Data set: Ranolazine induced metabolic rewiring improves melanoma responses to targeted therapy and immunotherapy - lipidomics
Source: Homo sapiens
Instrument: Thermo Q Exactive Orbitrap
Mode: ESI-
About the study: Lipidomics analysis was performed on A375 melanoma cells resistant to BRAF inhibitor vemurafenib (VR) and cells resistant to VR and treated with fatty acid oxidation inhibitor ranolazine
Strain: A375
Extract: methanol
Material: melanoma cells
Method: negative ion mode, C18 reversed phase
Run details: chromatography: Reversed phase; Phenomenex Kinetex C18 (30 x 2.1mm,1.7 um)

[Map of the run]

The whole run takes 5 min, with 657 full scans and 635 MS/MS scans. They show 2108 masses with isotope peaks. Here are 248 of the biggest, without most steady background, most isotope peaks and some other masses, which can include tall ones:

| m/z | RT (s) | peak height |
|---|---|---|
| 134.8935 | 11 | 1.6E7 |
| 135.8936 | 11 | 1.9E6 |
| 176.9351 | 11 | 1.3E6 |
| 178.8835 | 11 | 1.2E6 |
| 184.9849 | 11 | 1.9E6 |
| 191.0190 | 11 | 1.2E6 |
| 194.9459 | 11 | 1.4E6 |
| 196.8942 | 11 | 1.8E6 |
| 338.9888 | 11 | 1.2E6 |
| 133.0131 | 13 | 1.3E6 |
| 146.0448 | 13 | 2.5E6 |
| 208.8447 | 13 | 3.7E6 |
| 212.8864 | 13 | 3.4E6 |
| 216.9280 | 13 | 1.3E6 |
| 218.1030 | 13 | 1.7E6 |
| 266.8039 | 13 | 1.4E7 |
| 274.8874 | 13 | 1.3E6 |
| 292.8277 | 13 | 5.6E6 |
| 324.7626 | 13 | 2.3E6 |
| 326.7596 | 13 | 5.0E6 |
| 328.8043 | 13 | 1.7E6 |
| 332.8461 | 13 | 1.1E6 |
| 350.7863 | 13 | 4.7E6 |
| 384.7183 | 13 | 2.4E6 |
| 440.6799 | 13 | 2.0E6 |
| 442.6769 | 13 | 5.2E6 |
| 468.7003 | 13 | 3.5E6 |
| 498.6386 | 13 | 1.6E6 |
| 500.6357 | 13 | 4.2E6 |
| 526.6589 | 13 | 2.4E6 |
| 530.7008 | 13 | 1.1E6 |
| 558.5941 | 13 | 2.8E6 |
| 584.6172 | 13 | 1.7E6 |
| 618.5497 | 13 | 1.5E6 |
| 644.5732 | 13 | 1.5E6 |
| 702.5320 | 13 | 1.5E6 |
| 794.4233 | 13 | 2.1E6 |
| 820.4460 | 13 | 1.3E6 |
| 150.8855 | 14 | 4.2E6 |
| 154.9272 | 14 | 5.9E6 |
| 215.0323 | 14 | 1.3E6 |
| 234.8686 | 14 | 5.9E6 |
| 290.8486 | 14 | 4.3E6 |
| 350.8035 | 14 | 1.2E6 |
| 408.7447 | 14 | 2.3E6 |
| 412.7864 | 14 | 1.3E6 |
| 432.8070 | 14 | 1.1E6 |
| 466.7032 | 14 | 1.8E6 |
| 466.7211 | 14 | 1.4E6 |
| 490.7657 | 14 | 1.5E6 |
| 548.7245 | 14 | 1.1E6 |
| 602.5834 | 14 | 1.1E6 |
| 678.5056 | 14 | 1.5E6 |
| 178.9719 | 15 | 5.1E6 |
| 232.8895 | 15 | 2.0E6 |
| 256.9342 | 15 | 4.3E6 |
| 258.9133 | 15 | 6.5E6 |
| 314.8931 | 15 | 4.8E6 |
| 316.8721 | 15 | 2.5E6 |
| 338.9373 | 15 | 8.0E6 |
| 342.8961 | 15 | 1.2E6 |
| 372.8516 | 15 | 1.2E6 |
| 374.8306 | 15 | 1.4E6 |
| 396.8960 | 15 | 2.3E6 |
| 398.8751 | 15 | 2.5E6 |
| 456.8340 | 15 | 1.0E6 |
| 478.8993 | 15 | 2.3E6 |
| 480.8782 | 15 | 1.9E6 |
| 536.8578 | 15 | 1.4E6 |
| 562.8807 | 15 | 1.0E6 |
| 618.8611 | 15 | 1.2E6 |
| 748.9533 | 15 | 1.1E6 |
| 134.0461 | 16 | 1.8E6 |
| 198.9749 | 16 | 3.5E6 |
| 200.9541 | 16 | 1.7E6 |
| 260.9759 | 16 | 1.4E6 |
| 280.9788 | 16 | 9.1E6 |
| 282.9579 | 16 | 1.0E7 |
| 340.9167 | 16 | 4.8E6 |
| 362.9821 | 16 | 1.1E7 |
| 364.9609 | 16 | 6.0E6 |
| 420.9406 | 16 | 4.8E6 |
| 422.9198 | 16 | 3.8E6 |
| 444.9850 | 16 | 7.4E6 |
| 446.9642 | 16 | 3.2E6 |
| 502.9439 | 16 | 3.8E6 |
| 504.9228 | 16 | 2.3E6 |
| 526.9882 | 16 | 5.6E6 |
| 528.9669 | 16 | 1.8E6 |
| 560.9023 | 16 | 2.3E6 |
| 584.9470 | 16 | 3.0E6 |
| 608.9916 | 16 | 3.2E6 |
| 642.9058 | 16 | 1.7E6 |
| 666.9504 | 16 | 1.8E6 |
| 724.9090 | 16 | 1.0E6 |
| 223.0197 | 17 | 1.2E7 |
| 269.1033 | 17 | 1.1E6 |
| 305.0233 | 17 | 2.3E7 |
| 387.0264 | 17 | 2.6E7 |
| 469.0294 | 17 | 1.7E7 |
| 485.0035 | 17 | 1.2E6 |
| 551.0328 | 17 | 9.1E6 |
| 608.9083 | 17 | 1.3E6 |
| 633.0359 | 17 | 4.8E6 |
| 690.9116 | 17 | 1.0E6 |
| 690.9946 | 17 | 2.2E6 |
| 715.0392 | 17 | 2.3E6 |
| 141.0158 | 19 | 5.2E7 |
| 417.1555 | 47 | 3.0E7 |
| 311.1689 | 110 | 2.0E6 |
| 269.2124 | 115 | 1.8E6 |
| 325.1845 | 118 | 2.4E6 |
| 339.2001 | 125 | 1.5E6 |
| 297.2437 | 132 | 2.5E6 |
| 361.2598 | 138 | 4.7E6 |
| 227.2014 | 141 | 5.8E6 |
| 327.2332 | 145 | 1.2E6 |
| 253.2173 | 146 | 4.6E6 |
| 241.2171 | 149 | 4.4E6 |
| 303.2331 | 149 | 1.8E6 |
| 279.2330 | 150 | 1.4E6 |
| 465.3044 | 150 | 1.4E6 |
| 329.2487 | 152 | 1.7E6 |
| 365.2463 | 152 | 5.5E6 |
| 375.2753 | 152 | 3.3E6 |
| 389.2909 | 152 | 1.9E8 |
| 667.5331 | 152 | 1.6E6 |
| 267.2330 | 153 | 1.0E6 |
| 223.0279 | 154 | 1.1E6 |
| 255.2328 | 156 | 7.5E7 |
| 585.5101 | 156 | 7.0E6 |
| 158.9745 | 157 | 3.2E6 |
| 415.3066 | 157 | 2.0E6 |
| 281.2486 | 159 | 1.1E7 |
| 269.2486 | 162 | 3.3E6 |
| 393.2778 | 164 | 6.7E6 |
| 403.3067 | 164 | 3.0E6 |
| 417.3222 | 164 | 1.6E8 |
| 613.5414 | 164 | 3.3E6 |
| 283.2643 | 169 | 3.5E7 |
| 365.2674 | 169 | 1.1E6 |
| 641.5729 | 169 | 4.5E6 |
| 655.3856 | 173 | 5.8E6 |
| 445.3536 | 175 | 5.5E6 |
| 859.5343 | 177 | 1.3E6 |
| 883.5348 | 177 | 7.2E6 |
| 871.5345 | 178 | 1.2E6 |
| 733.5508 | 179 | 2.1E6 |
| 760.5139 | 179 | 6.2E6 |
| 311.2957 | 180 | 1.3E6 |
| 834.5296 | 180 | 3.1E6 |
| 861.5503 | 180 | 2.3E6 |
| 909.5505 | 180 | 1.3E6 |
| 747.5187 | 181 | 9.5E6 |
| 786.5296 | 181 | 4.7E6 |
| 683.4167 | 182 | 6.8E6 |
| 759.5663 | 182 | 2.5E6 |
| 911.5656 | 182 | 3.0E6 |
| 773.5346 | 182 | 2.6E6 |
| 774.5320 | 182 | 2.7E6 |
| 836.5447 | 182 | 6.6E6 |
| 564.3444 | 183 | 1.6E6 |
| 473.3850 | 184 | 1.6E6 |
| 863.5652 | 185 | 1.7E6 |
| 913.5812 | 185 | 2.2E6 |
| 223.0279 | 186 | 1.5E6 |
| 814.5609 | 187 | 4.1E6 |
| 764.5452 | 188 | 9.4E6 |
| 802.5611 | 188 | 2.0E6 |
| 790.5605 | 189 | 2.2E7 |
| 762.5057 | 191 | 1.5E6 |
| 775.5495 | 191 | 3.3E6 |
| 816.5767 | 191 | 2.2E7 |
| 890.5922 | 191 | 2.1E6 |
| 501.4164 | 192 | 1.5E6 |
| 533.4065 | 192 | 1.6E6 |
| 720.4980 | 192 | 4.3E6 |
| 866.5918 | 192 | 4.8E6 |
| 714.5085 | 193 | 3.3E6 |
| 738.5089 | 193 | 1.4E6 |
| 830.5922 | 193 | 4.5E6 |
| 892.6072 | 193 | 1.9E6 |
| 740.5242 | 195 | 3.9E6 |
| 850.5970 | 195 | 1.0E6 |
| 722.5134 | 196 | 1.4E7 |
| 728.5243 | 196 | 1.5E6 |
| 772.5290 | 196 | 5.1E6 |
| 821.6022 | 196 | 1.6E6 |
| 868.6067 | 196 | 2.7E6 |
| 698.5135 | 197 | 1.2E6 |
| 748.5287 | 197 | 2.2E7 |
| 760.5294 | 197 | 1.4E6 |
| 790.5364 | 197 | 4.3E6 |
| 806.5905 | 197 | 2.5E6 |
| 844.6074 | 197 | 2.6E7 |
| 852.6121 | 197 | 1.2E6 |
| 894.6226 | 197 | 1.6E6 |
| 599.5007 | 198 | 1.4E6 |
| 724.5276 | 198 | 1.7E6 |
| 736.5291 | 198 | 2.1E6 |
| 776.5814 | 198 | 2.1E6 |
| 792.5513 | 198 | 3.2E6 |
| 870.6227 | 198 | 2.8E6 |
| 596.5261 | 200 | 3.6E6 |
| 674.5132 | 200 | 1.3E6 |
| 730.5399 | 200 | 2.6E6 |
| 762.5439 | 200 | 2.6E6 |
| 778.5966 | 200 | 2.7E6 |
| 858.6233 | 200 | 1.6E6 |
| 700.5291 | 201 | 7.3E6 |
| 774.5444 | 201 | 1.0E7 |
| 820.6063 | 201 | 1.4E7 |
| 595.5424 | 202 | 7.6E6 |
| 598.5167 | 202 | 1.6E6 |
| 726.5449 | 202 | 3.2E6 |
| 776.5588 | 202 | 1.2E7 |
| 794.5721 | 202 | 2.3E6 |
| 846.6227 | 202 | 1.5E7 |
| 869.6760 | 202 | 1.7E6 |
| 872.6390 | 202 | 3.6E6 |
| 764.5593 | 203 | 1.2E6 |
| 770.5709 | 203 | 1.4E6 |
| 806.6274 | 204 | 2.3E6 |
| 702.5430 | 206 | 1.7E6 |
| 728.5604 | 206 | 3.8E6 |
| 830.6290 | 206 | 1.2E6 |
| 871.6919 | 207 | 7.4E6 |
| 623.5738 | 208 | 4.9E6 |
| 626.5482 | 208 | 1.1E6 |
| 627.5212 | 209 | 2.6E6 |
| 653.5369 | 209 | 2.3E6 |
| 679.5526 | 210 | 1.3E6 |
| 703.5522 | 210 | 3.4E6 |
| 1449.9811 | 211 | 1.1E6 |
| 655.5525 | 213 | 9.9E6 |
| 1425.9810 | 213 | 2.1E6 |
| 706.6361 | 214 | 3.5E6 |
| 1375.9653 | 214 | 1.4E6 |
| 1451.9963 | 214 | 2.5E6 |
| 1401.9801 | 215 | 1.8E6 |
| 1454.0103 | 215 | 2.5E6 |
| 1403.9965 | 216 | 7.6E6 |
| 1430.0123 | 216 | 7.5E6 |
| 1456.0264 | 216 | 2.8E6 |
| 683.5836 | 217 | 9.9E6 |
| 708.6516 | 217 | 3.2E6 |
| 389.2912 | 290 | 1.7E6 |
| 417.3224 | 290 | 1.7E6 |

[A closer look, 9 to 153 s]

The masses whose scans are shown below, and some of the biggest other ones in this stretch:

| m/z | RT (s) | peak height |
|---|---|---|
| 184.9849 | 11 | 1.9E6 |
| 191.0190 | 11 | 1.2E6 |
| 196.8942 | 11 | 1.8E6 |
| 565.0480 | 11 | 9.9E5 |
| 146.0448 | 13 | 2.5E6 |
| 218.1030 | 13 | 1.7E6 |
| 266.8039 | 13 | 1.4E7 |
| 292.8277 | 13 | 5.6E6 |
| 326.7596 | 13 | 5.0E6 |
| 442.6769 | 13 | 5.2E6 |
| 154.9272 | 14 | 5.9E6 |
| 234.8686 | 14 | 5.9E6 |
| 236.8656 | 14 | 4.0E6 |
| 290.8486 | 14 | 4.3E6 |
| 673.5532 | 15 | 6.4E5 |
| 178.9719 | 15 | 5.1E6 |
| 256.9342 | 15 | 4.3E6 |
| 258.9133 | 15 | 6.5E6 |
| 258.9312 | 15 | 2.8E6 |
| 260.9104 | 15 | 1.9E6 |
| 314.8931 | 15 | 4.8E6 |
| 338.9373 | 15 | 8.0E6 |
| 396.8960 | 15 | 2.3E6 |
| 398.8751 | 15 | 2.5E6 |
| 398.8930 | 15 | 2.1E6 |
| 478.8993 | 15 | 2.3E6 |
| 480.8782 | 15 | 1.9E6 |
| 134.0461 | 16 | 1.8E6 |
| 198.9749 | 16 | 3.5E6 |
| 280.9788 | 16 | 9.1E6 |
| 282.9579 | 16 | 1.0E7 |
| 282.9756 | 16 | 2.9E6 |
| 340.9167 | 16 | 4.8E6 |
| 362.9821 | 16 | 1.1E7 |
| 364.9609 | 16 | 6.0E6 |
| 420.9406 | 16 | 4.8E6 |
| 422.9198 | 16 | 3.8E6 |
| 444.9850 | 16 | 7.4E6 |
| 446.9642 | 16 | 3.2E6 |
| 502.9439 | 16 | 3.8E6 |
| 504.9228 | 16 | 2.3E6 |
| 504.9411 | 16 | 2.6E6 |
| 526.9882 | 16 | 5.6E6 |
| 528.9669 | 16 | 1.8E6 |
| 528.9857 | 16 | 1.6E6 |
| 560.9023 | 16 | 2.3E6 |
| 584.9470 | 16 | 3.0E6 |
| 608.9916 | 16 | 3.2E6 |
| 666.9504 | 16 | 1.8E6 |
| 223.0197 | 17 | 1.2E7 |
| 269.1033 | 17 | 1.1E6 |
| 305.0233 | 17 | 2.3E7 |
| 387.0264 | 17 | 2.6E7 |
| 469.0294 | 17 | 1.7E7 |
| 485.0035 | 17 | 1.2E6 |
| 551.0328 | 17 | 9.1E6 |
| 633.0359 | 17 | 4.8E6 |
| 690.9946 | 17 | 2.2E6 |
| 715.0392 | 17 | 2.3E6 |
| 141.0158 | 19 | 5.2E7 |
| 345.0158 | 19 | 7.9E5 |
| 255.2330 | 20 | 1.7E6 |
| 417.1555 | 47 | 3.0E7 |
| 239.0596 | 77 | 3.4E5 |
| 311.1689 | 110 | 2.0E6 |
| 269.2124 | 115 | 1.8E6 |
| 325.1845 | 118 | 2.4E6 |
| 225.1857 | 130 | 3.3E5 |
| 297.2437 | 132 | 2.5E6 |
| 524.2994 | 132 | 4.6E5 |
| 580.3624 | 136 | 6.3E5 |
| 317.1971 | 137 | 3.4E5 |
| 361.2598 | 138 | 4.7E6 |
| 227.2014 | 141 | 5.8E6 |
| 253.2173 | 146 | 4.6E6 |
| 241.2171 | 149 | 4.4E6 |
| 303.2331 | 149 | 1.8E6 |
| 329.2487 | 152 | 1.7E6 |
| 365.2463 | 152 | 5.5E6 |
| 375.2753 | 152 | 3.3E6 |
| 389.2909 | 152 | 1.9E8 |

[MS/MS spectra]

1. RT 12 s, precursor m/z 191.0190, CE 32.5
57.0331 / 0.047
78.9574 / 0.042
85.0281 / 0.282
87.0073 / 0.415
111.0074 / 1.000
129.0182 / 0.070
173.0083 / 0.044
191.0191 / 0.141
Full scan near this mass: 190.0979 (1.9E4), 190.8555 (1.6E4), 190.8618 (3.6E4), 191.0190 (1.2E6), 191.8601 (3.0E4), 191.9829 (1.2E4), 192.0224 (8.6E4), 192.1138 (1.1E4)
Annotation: Best ion formula, uncertain: C6H7O7-. This spectrum alone may not be enough to confirm it.

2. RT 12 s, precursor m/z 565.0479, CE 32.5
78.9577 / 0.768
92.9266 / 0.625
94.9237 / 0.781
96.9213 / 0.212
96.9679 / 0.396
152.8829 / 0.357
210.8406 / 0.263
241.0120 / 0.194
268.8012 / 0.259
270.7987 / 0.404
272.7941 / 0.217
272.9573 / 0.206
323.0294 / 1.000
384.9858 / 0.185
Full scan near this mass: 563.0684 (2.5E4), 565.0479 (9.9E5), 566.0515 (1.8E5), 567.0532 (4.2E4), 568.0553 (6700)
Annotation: Ion C15H23N2O17P2-, likely [M-H]- of C15H24N2O17P2; structure open. Some main peaks are unassigned, so the spectrum may be mixed.

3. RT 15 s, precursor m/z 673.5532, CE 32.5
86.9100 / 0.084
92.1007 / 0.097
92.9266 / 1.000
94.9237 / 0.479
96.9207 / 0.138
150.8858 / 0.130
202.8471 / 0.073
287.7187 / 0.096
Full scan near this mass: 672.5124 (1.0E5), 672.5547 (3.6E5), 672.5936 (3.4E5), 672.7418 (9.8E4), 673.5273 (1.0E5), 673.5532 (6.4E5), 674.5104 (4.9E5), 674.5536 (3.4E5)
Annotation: Likely inorganic or metal-containing ion. Confidence 0.65.

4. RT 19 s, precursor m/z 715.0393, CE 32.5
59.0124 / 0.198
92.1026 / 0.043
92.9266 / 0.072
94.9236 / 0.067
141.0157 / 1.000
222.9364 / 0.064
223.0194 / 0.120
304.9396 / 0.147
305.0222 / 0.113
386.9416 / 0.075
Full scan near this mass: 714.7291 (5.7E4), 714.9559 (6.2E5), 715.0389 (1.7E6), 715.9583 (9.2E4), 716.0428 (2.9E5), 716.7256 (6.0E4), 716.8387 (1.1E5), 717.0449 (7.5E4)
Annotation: Probably not a sample metabolite as such: salt cluster ion, C18H27O18Na8-. Confidence 0.56.

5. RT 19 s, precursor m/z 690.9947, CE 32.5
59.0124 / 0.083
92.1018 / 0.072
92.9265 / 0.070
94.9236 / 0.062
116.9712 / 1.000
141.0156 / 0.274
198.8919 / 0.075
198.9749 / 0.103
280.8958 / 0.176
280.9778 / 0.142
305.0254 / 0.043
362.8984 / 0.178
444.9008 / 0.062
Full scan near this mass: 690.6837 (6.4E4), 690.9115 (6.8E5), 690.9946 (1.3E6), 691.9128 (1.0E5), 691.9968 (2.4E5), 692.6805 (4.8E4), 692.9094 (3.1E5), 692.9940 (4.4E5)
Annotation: Likely inorganic or metal-containing ion. Confidence 0.80.

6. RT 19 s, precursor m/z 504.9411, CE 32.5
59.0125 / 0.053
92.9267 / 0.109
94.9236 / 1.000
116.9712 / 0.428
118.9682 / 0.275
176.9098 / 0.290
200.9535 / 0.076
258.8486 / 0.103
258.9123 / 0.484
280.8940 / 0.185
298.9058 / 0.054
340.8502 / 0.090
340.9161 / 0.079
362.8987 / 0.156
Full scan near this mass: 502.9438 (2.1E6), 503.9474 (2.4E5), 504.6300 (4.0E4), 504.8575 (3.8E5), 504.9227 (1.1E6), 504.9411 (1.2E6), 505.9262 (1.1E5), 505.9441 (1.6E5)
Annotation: Likely inorganic or metal-containing ion. Confidence 0.80. The spectrum may be mixed.

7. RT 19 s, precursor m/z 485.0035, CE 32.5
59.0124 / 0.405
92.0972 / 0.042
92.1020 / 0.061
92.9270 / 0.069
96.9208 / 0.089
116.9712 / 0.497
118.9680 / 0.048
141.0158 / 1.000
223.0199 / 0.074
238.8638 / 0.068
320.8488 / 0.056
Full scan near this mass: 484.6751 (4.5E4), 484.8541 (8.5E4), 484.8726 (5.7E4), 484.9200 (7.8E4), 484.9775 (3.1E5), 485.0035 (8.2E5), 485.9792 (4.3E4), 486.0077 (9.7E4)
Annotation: Probably not a sample metabolite as such: salt cluster ion, C12H18O12Na4K-. This scan alone may not settle the call. Confidence 0.80.

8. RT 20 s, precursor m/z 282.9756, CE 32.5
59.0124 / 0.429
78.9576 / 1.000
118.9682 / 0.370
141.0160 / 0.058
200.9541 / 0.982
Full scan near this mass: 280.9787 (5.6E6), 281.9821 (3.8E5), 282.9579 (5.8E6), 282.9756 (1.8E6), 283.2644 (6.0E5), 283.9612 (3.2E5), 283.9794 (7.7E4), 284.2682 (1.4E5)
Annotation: Likely inorganic or metal-containing ion. Confidence 0.80. The spectrum may be mixed.

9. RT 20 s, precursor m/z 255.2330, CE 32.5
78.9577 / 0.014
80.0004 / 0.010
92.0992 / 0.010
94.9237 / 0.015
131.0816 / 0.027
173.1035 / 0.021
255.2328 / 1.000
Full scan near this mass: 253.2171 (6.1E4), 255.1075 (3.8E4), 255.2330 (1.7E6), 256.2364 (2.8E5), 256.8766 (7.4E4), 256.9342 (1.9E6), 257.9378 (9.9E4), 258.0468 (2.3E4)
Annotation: Ion C16H31O2-, likely [M-H]- of C16H32O2; structure open.

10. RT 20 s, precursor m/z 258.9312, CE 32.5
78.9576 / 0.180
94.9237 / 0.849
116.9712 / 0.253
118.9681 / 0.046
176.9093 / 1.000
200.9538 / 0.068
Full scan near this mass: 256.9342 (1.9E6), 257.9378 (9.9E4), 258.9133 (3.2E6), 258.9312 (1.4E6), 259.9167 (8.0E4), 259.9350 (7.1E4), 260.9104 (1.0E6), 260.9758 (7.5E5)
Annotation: Likely inorganic or metal-containing ion. Confidence 0.80. The spectrum may be mixed.

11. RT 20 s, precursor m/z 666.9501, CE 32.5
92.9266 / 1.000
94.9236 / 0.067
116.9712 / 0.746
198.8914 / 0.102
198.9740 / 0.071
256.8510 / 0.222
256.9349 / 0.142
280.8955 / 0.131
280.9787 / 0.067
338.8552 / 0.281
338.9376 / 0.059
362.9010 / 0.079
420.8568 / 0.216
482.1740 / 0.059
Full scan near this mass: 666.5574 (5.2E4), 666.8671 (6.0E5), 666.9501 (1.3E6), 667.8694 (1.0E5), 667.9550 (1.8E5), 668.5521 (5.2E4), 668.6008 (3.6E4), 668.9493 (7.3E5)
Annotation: Likely inorganic or metal-containing ion. Confidence 0.80.

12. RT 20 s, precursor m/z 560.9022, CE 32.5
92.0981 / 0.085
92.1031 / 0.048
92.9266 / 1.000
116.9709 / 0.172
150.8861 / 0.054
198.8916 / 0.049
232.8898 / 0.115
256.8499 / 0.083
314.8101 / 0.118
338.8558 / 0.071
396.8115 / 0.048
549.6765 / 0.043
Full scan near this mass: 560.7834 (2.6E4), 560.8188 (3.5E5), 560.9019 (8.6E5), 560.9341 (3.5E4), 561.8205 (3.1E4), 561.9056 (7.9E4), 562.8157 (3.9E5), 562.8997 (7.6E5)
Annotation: Likely inorganic or metal-containing ion. Confidence 0.80.

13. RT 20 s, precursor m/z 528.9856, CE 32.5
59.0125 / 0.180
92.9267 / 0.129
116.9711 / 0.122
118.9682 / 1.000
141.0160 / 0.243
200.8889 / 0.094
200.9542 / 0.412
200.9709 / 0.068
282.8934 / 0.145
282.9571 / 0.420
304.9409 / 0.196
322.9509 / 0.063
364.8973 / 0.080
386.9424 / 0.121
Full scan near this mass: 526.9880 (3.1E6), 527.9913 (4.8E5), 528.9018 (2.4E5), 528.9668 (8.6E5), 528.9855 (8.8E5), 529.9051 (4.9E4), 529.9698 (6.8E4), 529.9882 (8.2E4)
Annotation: Likely inorganic or metal-containing ion. Confidence 0.80. The spectrum may be mixed.

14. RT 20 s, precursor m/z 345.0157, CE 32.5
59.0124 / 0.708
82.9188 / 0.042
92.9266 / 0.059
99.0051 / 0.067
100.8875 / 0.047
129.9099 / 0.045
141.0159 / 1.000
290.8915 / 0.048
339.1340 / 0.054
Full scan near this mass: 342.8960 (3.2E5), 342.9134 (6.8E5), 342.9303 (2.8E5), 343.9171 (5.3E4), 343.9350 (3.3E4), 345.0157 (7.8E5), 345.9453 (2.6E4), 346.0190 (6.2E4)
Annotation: Probably not a sample metabolite as such: salt cluster ion, C8H13O9Na4-. Confidence 0.91.

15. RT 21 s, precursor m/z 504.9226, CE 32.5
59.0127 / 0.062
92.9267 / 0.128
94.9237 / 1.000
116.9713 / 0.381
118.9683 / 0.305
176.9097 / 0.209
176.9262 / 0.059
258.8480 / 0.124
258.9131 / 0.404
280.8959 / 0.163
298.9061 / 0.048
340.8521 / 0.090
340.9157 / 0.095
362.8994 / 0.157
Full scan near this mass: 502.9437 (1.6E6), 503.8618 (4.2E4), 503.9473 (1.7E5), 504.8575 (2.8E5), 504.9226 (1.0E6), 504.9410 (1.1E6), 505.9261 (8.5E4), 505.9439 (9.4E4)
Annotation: Likely inorganic or metal-containing ion. Confidence 0.80. The spectrum may be mixed.

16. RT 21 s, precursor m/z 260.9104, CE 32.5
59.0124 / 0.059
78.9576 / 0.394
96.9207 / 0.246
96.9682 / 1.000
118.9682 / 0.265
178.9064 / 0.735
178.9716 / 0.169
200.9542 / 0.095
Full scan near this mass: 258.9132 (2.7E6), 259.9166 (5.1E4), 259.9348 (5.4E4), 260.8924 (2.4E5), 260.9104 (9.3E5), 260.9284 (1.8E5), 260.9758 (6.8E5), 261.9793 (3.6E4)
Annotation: Likely inorganic or metal-containing ion. Confidence 0.80. The spectrum may be mixed.

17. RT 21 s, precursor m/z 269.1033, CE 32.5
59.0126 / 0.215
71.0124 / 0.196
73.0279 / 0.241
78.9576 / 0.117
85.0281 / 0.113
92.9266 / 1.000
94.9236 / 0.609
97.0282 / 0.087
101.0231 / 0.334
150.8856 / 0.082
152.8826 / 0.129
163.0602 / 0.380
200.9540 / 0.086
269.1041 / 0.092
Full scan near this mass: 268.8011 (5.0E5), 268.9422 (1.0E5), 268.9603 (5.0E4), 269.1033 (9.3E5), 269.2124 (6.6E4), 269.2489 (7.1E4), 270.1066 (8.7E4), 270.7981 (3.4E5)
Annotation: Ion C13H17O6-, likely [M-H]- of C13H18O6; structure open. Some main peaks are unassigned, so the spectrum may be mixed.

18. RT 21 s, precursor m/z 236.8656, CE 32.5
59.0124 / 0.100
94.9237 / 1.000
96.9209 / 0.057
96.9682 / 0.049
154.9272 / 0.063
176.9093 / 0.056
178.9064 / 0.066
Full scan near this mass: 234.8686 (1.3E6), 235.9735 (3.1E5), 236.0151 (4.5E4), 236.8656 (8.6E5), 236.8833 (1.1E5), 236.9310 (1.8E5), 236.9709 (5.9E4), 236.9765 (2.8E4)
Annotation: Likely inorganic or metal-containing ion. Confidence 0.80.

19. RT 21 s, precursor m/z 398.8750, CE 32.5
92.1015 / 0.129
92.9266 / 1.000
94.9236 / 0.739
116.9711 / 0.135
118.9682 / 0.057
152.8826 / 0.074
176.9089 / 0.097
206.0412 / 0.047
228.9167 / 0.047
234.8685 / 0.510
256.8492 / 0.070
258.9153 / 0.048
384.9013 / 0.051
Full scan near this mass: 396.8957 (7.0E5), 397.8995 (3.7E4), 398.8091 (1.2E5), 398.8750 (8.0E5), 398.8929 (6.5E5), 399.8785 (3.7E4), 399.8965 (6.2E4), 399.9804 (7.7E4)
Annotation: Likely inorganic or metal-containing ion. Confidence 0.80.

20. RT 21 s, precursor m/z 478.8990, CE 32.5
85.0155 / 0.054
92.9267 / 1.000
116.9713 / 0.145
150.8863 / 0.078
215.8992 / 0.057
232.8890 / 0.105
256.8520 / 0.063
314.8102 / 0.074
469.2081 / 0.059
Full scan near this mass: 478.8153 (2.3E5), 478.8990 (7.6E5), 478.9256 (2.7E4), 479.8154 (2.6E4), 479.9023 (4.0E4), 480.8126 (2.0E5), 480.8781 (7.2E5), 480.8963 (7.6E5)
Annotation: Likely inorganic or metal-containing ion. Confidence 0.80.

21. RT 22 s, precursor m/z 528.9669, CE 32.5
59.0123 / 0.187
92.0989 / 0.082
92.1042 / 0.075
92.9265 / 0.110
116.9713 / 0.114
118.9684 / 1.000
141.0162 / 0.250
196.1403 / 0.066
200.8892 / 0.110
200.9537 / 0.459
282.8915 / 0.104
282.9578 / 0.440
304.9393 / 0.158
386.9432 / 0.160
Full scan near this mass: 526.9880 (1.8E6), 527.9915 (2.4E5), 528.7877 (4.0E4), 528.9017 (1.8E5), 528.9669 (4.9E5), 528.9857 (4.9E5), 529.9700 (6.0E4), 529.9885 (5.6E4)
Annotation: Likely inorganic or metal-containing ion. Confidence 0.80. The spectrum may be mixed.

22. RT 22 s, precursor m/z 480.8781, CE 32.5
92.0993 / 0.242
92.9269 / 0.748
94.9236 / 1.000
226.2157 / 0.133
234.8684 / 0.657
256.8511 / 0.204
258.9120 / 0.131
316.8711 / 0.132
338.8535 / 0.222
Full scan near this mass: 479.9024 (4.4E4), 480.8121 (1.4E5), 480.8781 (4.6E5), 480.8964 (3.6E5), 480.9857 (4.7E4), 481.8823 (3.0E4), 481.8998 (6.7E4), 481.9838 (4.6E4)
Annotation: Likely inorganic or metal-containing ion. Confidence 0.80. The spectrum may be mixed.

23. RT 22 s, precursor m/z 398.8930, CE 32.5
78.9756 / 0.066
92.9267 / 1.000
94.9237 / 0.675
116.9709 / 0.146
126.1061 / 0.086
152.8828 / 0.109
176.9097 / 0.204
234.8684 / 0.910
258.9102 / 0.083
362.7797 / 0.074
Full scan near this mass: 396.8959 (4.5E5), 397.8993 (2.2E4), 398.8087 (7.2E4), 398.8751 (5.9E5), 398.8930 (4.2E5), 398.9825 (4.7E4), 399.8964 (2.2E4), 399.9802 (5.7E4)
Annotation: Likely inorganic or metal-containing ion. Confidence 0.80. The spectrum may be mixed.

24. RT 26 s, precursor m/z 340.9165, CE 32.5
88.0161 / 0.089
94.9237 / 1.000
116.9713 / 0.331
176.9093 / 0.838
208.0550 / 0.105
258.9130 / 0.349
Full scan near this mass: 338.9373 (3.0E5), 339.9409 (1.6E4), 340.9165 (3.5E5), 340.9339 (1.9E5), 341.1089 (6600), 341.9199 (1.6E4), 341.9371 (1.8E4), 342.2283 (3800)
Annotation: Likely inorganic or metal-containing ion. Confidence 0.80.

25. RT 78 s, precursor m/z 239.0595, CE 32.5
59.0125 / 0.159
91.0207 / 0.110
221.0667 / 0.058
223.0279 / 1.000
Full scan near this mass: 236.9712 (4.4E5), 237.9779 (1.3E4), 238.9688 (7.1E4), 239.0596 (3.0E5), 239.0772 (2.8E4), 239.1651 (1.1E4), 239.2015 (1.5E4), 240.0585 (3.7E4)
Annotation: Candidate ion formulas, none certain: C8H15O6S- 0.16.

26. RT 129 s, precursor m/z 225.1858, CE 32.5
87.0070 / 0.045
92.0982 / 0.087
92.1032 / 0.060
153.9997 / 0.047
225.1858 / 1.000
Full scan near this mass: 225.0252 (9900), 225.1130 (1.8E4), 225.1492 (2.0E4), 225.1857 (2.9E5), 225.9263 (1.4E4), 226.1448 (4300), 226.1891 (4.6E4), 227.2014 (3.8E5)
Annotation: Best ion formula, uncertain: C14H25O2-.

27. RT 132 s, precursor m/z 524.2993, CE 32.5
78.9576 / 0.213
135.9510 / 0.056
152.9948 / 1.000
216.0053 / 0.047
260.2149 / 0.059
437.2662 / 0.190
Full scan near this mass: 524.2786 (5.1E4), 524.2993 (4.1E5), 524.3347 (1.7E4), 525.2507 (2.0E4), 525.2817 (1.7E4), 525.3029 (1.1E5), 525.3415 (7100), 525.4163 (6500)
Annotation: Likely the lipid LPE 18:1 (C23H46NO7P, [M+HCOO]-). This ion alone may not settle the call. Confidence 0.79.

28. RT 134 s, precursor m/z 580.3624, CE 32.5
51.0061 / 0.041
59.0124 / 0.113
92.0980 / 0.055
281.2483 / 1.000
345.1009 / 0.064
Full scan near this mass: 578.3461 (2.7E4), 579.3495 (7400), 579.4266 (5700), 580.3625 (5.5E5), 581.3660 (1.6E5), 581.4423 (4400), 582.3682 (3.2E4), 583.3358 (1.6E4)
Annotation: Best ion formula, uncertain: C28H55NO9P-. Confidence 0.63.

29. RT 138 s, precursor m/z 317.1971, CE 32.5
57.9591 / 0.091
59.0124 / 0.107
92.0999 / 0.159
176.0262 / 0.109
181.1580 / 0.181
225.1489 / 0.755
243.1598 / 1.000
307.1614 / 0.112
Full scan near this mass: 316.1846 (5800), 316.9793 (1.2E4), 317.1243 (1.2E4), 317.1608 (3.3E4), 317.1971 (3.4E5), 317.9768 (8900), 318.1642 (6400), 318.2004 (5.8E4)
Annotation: Candidate ion formulas, none certain: C16H29O6- 0.89. Top candidate: [M-H]- of C16H30O6. Under C16H29O6-: fragments: 243.1598 C13H23O4-, 225.1489 C13H21O3-.

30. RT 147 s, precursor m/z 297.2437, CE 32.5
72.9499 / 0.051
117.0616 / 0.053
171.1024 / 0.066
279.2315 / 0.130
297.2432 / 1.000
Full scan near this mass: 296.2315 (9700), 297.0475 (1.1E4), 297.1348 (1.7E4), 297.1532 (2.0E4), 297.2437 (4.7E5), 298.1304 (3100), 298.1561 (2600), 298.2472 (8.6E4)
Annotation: Ion C18H33O3-, likely [M-H]- of C18H34O3; structure open.

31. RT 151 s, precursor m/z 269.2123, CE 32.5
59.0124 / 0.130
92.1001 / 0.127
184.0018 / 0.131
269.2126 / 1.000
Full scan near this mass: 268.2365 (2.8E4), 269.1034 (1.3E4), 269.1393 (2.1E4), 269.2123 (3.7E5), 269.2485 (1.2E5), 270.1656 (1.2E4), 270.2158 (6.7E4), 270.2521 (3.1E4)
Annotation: Best ion formula, uncertain: C16H29O3-.

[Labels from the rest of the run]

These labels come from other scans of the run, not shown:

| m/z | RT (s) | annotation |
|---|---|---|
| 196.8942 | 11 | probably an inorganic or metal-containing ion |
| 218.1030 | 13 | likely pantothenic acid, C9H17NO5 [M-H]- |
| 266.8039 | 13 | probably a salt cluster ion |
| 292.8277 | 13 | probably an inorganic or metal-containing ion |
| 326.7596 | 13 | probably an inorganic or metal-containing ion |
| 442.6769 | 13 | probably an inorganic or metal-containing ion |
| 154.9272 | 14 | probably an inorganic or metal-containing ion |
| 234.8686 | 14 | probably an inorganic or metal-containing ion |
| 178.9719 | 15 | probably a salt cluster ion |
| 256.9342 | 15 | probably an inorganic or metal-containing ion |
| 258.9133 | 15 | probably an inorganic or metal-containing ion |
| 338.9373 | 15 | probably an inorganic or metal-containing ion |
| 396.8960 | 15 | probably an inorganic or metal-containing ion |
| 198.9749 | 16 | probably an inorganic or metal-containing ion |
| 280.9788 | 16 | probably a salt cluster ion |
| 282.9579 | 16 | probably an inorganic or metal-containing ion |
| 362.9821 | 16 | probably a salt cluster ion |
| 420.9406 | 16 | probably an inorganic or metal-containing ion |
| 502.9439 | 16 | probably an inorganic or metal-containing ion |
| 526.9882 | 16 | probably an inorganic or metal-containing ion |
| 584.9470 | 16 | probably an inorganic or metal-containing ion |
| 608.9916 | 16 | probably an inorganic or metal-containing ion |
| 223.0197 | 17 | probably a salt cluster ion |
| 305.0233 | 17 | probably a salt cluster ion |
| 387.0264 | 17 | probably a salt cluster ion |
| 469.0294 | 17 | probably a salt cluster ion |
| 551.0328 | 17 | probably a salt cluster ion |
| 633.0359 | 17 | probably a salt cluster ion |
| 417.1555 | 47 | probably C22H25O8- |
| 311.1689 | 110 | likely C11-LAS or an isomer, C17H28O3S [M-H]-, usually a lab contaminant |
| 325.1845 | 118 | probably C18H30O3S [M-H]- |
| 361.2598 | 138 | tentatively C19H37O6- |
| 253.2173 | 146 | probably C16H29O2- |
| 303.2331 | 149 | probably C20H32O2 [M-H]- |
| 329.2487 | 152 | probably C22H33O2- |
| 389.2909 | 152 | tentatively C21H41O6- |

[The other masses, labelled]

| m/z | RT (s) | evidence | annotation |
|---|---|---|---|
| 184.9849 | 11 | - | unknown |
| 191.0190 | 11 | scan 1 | tentatively C6H7O7- |
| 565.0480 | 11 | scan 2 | probably C15H24N2O17P2 [M-H]- (the spectrum may be mixed) |
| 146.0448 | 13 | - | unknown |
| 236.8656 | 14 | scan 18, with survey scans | probably an isotope peak of 234.8686 |
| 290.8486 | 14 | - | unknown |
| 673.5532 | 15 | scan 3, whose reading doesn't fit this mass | unknown |
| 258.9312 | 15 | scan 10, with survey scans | probably an isotope peak of 256.9342 |
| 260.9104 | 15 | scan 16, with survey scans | probably an isotope peak of 258.9133 |
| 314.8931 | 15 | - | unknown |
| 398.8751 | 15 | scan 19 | probably an inorganic or metal-containing ion |
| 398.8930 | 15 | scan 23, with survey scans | probably an isotope peak of 396.8960 |
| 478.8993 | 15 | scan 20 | probably an inorganic or metal-containing ion |
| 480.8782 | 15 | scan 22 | probably an inorganic or metal-containing ion |
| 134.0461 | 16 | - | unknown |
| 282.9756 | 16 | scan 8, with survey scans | probably an isotope peak of 280.9788 |
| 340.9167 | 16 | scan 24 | probably an inorganic or metal-containing ion |
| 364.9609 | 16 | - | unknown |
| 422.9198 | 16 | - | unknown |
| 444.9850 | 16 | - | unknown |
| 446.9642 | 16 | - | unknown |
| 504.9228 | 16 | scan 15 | probably an inorganic or metal-containing ion |
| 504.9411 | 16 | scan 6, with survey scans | probably an isotope peak of 502.9439 |
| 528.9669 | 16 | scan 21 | probably an inorganic or metal-containing ion |
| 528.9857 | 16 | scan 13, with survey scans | probably an isotope peak of 526.9882 |
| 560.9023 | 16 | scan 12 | probably an inorganic or metal-containing ion |
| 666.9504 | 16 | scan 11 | probably an inorganic or metal-containing ion |
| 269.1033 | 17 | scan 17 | probably C13H18O6 [M-H]- (the spectrum may be mixed) |
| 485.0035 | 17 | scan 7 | probably a salt cluster ion |
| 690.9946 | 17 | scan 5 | probably an inorganic or metal-containing ion |
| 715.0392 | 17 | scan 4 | probably a salt cluster ion |
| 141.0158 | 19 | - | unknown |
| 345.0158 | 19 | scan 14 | probably a salt cluster ion |
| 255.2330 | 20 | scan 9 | probably C16H32O2 [M-H]- |
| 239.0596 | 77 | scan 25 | unknown |
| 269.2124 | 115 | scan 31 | tentatively C16H29O3- |
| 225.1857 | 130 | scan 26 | tentatively C14H25O2- |
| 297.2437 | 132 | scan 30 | probably C18H34O3 [M-H]- |
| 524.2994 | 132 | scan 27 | likely LPE 18:1, C23H46NO7P [M+HCOO]- |
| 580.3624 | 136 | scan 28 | tentatively C28H55NO9P- |
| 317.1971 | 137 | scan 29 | unknown |
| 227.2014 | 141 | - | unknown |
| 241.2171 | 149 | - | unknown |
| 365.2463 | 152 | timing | probably [M+Cl]- of the molecule that gives 389.2909 (tentatively C19H38O4) |
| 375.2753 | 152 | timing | probably [M+HCOO]- of the molecule that gives 389.2909 (tentatively C19H38O4) |

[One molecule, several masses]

- At 152 s, 3 masses probably come from one molecule, C19H38O4: 389.2909 [M+CH3COO]-, 375.2753 [M+HCOO]- and 365.2463 [M+Cl]-.